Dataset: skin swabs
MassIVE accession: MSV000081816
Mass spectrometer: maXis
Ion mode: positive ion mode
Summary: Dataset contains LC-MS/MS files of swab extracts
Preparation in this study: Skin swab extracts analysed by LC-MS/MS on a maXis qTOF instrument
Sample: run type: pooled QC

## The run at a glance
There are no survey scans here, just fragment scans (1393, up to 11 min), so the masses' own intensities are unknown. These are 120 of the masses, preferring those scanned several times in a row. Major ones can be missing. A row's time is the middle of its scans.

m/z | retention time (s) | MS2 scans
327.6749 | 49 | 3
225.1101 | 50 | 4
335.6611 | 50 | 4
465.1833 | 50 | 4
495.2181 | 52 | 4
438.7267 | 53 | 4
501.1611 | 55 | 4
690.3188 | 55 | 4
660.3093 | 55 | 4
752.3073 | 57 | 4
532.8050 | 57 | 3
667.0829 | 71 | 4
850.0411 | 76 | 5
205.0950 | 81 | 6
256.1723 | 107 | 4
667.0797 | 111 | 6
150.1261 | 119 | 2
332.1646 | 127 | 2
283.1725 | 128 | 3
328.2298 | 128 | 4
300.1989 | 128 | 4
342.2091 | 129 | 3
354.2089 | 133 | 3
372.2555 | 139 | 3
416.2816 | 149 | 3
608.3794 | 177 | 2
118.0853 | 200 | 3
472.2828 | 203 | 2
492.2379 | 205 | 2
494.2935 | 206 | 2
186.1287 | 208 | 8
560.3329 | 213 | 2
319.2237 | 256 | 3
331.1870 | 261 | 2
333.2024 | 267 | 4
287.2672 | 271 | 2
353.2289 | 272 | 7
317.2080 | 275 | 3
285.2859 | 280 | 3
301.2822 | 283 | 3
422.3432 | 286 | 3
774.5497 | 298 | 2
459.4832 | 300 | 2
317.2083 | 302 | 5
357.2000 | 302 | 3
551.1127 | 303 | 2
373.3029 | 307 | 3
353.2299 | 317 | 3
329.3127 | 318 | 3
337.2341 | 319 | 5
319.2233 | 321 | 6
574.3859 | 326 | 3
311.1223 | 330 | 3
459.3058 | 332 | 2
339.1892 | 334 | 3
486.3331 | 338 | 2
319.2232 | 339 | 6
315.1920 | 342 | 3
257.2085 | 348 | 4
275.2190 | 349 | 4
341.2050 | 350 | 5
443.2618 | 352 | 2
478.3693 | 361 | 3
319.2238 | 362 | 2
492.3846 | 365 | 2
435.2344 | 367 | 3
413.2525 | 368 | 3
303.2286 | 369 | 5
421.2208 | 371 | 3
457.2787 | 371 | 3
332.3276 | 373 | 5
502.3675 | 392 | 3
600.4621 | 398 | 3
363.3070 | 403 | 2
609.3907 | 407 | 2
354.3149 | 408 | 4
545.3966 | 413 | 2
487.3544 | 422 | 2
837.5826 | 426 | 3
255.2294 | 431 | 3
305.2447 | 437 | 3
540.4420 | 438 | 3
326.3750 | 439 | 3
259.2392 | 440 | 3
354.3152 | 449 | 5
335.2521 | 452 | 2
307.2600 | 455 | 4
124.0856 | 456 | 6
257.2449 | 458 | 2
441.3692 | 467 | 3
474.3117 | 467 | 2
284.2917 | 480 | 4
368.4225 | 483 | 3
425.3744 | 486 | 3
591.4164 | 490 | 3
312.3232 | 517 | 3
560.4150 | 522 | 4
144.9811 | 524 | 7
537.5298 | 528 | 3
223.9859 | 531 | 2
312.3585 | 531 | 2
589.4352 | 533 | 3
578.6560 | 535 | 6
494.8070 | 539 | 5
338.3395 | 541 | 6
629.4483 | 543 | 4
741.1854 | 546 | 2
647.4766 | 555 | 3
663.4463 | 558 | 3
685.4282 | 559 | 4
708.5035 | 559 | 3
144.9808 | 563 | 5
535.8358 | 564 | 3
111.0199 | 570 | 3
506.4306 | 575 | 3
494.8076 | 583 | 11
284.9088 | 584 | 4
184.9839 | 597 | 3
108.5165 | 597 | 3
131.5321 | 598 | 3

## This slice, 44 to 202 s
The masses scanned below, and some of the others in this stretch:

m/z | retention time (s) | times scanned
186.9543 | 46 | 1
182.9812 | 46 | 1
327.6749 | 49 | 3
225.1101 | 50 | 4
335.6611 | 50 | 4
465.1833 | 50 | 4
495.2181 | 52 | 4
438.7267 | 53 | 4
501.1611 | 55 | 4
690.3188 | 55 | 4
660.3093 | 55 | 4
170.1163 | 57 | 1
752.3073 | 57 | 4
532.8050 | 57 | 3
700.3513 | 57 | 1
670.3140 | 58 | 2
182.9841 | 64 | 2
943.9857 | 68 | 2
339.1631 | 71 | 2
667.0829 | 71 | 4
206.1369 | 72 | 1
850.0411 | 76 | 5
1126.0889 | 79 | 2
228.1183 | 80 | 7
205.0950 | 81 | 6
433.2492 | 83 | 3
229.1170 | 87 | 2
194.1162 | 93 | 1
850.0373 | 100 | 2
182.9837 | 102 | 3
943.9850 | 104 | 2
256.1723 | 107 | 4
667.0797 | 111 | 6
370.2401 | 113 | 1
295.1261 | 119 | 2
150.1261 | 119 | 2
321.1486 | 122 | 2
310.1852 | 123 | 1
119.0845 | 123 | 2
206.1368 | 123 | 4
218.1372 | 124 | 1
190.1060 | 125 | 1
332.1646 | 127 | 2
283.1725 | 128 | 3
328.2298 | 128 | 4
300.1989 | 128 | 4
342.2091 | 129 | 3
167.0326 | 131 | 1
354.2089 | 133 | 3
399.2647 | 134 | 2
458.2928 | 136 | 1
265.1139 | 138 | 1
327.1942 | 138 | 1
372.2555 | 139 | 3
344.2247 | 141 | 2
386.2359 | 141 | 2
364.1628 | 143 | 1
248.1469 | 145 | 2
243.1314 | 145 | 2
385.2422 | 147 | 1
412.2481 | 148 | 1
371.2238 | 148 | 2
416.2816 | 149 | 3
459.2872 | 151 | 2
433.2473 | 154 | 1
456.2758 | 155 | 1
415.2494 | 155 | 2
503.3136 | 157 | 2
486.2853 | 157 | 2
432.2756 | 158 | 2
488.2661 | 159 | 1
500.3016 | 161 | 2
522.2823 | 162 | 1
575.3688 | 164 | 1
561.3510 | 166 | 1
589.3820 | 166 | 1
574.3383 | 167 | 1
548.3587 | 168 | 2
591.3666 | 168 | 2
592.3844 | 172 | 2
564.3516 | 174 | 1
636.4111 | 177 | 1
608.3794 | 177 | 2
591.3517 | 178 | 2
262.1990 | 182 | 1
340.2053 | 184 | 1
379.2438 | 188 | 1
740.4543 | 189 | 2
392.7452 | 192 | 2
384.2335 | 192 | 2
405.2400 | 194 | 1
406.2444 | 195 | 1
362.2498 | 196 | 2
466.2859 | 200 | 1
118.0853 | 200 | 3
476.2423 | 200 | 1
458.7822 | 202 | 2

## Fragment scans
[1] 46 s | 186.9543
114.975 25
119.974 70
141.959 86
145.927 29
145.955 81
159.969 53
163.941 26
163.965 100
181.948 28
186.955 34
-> Likely inorganic or metal-containing ion.

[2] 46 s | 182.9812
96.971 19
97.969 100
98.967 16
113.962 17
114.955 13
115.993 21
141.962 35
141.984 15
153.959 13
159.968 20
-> Likely inorganic or metal-containing ion. A better scan would help confirm this.

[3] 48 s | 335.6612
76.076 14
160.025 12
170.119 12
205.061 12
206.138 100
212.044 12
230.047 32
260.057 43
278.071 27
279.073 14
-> Small ions: 76.076 C3H10NO+. No formula scored well. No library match.

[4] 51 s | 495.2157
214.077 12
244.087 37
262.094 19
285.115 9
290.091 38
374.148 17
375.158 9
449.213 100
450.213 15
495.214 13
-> Mass differences fit CH2O2 to 449.213. Ranked ion formulas (unconfirmed): C24H35N2O7S+ 0.14. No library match.

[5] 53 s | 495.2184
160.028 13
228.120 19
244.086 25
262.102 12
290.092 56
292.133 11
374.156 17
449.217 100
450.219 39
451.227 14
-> Mass differences fit CO2 to 451.227, CH2O2 to 449.217. No formula scored well. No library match.

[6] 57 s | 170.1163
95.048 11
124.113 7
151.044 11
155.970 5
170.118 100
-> Best ion formula, uncertain: C9H16NO2+.
Assigned peaks:
95.048 = C6H7O+
124.113 = C8H14N+
170.118 = C9H16NO2+ (precursor)

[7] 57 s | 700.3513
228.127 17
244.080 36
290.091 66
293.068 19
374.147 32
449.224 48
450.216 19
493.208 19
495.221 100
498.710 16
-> No formula scored well. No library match.

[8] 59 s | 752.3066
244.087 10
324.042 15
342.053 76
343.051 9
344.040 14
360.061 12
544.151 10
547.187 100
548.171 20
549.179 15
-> Ranked ion formulas (unconfirmed): C43H46NO11+ 0.12. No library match.

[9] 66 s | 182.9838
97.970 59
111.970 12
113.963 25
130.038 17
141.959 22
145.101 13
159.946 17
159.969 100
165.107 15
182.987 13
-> Likely inorganic or metal-containing ion.

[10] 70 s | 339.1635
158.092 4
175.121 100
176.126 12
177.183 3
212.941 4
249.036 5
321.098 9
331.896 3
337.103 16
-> Best ion formula, uncertain: C15H23N4O5+.
Assigned peaks:
158.092 = C6H12N3O2+

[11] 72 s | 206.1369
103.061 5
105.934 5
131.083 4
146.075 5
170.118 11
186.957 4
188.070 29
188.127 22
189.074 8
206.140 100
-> Best ion formula, uncertain: C9H20NO4+.

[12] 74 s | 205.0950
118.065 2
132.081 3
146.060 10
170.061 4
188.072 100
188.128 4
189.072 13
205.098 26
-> Likely Tryptophan, NC(Cc1c[nH]c2ccccc12)C(=O)O (C11H12N2O2, [M+H]+). Likely class: Indoles and derivatives.
Ranked candidates for C11H12N2O2 [M+H]+:
Tryptophan, NC(Cc1c[nH]c2ccccc12)C(=O)O, p=0.82
other, p=0.18
Assigned peaks:
146.060 = C9H8NO+
188.072 = C11H10NO2+
205.098 = C11H13N2O2+ (precursor)

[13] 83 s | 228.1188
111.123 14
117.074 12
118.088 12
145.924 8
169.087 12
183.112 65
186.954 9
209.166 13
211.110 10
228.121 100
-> Best ion formula, uncertain: C9H19NNaO4+. This ion alone may not settle the call.

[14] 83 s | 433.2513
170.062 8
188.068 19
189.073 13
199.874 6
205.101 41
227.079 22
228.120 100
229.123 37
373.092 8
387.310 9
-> Likely Dexpanthenol, CC(C)(CO)C(O)C(=O)NCCCO (C9H19NO4, [2M+Na]+). This ion alone may not settle the call.

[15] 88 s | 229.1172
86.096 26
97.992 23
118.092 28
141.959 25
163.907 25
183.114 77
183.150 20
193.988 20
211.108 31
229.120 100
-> The ion is C10H17N2O4+. A better scan would help confirm this.

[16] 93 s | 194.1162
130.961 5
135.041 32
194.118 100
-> Best ion formula, uncertain: C11H16NO2+. A better scan would help confirm this.

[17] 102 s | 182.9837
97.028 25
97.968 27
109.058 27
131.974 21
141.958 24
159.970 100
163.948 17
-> Likely inorganic or metal-containing ion.

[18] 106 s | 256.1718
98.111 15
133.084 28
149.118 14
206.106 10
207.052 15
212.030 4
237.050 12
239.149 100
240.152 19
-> Ranked ion formulas (unconfirmed): C14H26NOS+ 0.71. Top candidate: [M+H]+ of C14H25NOS. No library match.

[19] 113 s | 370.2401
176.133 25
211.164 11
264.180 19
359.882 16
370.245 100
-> Best ion formula, uncertain: C16H36NO8+. A better scan would help confirm this.

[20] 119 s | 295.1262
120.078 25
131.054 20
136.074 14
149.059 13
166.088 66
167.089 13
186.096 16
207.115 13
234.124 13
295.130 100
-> Best ion formula, uncertain: C14H19N2O5+.

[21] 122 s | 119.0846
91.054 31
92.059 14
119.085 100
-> The ion is C9H11+. A better scan would help confirm this.
Assigned peaks:
91.054 = C7H7+
119.085 = C9H11+ (precursor)

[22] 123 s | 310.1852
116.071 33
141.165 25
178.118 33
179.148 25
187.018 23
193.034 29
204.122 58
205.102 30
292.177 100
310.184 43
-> Likely formula C13H27NO7 ([M+H]+, ion C13H28NO7+). A better scan would help confirm this.
Ranked candidates for C13H27NO7 [M+H]+:
O=CN(CCOCCOCCO)CCOCCOCCO (in silico), p=0.13
CNC(=O)COCCOCCOCCOCCOCCO, p=0.04
other, p=0.83
Assigned peaks:
116.071 = C5H10NO2+
141.165 = C10H21+
204.122 = C9H18NO4+
292.177 = C13H26NO6+
310.184 = C13H28NO7+ (precursor)

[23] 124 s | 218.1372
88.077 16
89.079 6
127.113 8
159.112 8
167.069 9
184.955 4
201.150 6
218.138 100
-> Best ion formula, uncertain: C10H20NO4+. A better scan would help confirm this.

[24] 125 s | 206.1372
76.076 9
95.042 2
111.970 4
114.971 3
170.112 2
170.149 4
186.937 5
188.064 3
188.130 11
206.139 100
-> Tentatively Dexpanthenol, CC(C)(CO)C(O)C(=O)NCCCO (C9H19NO4, [M+H]+).

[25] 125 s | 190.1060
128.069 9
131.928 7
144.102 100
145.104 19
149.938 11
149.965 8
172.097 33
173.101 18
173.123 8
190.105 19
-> The ion is C8H16NO4+. Likely class: Carboxylic acids and derivatives. A better scan would help confirm this.
Assigned peaks:
128.069 = C6H10NO2+
144.102 = C7H14NO2+
172.097 = C8H14NO3+
190.105 = C8H16NO4+ (precursor)

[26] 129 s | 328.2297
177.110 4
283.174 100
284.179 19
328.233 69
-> Tentatively CCOCCOCCOCCOCCOCCOCCO (C14H30O7, [M+NH4]+). A better scan would help confirm this.
Ranked candidates for C14H30O7 [M+NH4]+:
CCOCCOCCOCCOCCOCCOCCO, p=0.56
other, p=0.44
Assigned peaks:
283.174 = C12H27O7+
328.233 = C14H34NO7+ (precursor)

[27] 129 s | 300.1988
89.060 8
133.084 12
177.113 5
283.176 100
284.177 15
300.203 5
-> [M+NH4]+ of C12H26O7: Hexaethylene glycol, OCCOCCOCCOCCOCCOCCO. Likely class: Organooxygen compounds.
Ranked candidates for C12H26O7 [M+NH4]+:
Hexaethylene glycol, OCCOCCOCCOCCOCCOCCO, p=0.96
other, p=0.04
Assigned peaks:
89.060 = C4H9O2+ (*CCOCCO)
133.084 = C6H13O3+ (*CCOCCOCCO)
283.176 = C12H27O7+
300.203 = C12H30NO7+ (precursor)

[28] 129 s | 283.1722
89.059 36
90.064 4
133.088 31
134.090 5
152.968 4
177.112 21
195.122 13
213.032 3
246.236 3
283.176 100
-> Comes out with scan 27, and the two masses fit one molecule, C12H26O7, as [M+NH4]+ there and [M+H]+ here. [M+H]+ of C12H26O7; a weak lead is Hexaethylene glycol, OCCOCCOCCOCCOCCOCCO or something close to it. A better scan would help confirm this.
Ranked candidates for C12H26O7 [M+H]+:
Hexaethylene glycol, OCCOCCOCCOCCOCCOCCO, p=0.35
other, p=0.65
Assigned peaks:
89.059 = C4H9O2+
177.112 = C8H17O4+
195.122 = C8H19O5+
283.176 = C12H27O7+ (precursor)

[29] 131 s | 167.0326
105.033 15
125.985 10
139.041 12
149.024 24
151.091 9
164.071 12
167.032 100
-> Likely formula C8H6O4 ([M+H]+, ion C8H7O4+).

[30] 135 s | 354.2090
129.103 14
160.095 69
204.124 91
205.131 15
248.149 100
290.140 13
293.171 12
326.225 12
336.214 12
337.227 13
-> Likely formula C15H31NO8 ([M+H]+, ion C15H32NO8+). A better scan would help confirm this.
Assigned peaks:
160.095 = C7H14NO3+
204.124 = C9H18NO4+
248.149 = C11H22NO5+

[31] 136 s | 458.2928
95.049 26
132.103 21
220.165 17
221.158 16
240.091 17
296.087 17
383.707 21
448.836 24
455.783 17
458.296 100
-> Best ion formula, uncertain: C20H44NO10+. A better scan would help confirm this.

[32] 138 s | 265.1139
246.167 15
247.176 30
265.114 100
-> Best ion formula, uncertain: C11H18N2NaO4+. This ion alone may not settle the call.

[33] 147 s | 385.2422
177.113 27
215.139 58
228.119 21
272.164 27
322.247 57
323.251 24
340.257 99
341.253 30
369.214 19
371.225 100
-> Mass differences fit CO2 to 341.253. No formula scored well. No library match.

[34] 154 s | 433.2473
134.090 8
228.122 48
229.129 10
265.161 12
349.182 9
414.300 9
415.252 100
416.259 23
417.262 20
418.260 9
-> Best ion formula, uncertain: C18H38N2NaO8+. This ion alone may not settle the call. Much of the strong signal is not assigned to this ion.

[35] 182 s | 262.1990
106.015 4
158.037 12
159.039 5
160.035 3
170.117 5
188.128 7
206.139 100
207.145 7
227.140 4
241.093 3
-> Likely formula C13H27NO4 ([M+H]+, ion C13H28NO4+).
Assigned peaks:
106.015 = C2H4NO4+
188.128 = C9H18NO3+
206.139 = C9H20NO4+

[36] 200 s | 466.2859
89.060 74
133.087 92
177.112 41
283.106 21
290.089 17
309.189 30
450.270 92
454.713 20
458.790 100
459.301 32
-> Small ions: 89.060 C4H9O2+. No formula scored well. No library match.

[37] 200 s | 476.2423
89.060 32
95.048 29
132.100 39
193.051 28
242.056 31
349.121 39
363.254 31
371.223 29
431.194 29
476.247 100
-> Small ions: 89.060 C4H9O2+. No formula scored well. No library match.

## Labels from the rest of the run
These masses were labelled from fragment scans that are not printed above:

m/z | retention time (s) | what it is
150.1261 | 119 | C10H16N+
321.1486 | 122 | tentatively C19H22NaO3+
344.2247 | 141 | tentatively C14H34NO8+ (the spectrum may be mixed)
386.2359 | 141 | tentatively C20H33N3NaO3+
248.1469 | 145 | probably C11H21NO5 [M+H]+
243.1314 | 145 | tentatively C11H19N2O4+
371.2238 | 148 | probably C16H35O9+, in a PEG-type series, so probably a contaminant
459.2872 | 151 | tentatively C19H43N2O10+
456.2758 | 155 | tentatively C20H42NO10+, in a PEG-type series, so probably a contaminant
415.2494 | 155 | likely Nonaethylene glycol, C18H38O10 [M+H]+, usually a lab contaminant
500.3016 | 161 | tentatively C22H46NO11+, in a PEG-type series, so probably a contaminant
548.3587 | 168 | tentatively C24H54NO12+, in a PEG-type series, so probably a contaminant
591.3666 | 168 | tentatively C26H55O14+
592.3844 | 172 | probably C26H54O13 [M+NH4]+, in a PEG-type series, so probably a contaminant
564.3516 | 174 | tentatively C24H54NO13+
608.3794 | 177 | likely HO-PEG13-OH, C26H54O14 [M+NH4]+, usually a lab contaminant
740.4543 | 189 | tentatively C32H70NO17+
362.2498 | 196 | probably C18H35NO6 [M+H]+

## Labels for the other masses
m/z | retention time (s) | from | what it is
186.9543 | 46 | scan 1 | probably an inorganic or metal-containing ion
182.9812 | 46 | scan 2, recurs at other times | probably an inorganic or metal-containing ion (perhaps background, or a peak's tail)
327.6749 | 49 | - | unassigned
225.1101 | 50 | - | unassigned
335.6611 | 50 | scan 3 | unassigned
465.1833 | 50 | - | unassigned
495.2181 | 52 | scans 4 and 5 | unassigned
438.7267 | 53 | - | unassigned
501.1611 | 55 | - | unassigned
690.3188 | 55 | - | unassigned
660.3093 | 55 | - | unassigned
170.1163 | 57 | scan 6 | tentatively C9H16NO2+
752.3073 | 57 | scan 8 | unassigned
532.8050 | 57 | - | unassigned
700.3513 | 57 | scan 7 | unassigned
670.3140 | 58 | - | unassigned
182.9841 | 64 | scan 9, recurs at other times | probably an inorganic or metal-containing ion (perhaps background, or a peak's tail)
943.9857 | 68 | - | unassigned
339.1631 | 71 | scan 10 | tentatively C15H23N4O5+
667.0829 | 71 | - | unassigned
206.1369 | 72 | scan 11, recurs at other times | tentatively C9H20NO4+ (perhaps background, or a peak's tail)
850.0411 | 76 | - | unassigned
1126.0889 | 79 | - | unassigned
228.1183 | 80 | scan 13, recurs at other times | tentatively C9H19NNaO4+ (perhaps background, or a peak's tail)
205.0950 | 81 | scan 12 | likely Tryptophan, C11H12N2O2 [M+H]+
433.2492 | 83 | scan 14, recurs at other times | likely Dexpanthenol, C9H19NO4 [2M+Na]+ (perhaps background, or a peak's tail)
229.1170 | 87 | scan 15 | probably C10H17N2O4+
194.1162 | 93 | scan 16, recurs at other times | tentatively C11H16NO2+ (perhaps background, or a peak's tail)
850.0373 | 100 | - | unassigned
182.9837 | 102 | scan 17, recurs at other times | probably an inorganic or metal-containing ion (perhaps background, or a peak's tail)
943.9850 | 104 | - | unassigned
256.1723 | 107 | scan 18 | unassigned
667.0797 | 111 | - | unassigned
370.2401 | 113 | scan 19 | tentatively C16H36NO8+
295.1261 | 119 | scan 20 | tentatively C14H19N2O5+
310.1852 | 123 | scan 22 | probably C13H27NO7 [M+H]+
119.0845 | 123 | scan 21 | probably C9H11+
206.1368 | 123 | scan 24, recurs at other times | tentatively Dexpanthenol, C9H19NO4 [M+H]+ (perhaps background, or a peak's tail)
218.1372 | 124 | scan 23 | tentatively C10H20NO4+
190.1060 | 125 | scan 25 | probably C8H16NO4+
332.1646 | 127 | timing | probably [M+Na]+ of the molecule that gives 310.1852 (C13H27NO7)
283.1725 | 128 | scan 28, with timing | probably [M+H]+ of the molecule that gives 300.1989 (Hexaethylene glycol), usually a lab contaminant
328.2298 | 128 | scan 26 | tentatively CCOCCOCCOCCOCCOCCOCCO, C14H30O7 [M+NH4]+, usually a lab contaminant
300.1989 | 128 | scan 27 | Hexaethylene glycol, C12H26O7 [M+NH4]+, usually a lab contaminant
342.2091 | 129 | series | probably a PEG-type polymer or detergent, one of a series with steps of C2H4O
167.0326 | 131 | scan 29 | probably C8H6O4 [M+H]+
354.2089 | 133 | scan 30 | probably C15H31NO8 [M+H]+, in a PEG-type series, so probably a contaminant
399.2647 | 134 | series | probably a PEG-type polymer or detergent, one of a series with steps of C2H4O
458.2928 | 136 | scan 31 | tentatively C20H44NO10+
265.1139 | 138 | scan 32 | tentatively C11H18N2NaO4+
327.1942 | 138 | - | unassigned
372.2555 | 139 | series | probably a PEG-type polymer or detergent, one of a series with steps of C2H4O
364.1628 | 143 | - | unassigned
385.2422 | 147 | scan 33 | unassigned
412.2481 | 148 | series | probably a PEG-type polymer or detergent, one of a series with steps of C2H4O
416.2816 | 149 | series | probably a PEG-type polymer or detergent, one of a series with steps of C2H4O
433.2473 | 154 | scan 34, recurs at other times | tentatively C18H38N2NaO8+ (the spectrum may be mixed) (perhaps background, or a peak's tail)
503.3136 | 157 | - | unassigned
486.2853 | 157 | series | probably a PEG-type polymer or detergent, one of a series with steps of C2H4O
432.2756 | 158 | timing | probably [M+NH4]+ of the molecule that gives 415.2494 (likely Nonaethylene glycol), usually a lab contaminant
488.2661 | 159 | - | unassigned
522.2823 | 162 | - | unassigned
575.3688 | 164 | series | probably a PEG-type polymer or detergent, one of a series with steps of C2H4O
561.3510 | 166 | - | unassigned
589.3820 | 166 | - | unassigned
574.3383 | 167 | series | probably a PEG-type polymer or detergent, one of a series with steps of C2H4O
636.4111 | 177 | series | probably a PEG-type polymer or detergent, one of a series with steps of C2H4O
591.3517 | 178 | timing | probably [M+H]+ of the molecule that gives 608.3794 (likely HO-PEG13-OH), usually a lab contaminant
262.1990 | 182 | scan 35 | probably C13H27NO4 [M+H]+
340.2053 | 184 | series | probably a PEG-type polymer or detergent, one of a series with steps of C2H4O
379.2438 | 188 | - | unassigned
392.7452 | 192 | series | probably a PEG-type polymer or detergent, one of a series with steps of C2H4O
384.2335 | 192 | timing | probably [M+Na]+ of the molecule that gives 362.2498 (C18H35NO6)
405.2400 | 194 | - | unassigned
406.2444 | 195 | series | probably a PEG-type polymer or detergent, one of a series with steps of C2H4O
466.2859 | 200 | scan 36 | unassigned
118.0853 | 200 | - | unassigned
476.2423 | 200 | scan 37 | unassigned
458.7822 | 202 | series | probably a PEG-type polymer or detergent, one of a series with steps of C2H4O

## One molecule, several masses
- At 123 s, 2 masses probably come from one molecule, C13H27NO7: 310.1852 [M+H]+ and 332.1646 [M+Na]+.
- At 128 s, 2 masses probably come from one molecule, Hexaethylene glycol (C12H26O7), usually a lab contaminant: 300.1989 [M+NH4]+ and 283.1725 [M+H]+.
- At 155 s, 2 masses probably come from one molecule, likely Nonaethylene glycol (C18H38O10), usually a lab contaminant: 415.2494 [M+H]+ and 432.2756 [M+NH4]+.
- At 177 s, 2 masses probably come from one molecule, likely HO-PEG13-OH (C26H54O14), usually a lab contaminant: 608.3794 [M+NH4]+ and 591.3517 [M+H]+.
- At 196 s, 2 masses probably come from one molecule, C18H35NO6: 362.2498 [M+H]+ and 384.2335 [M+Na]+.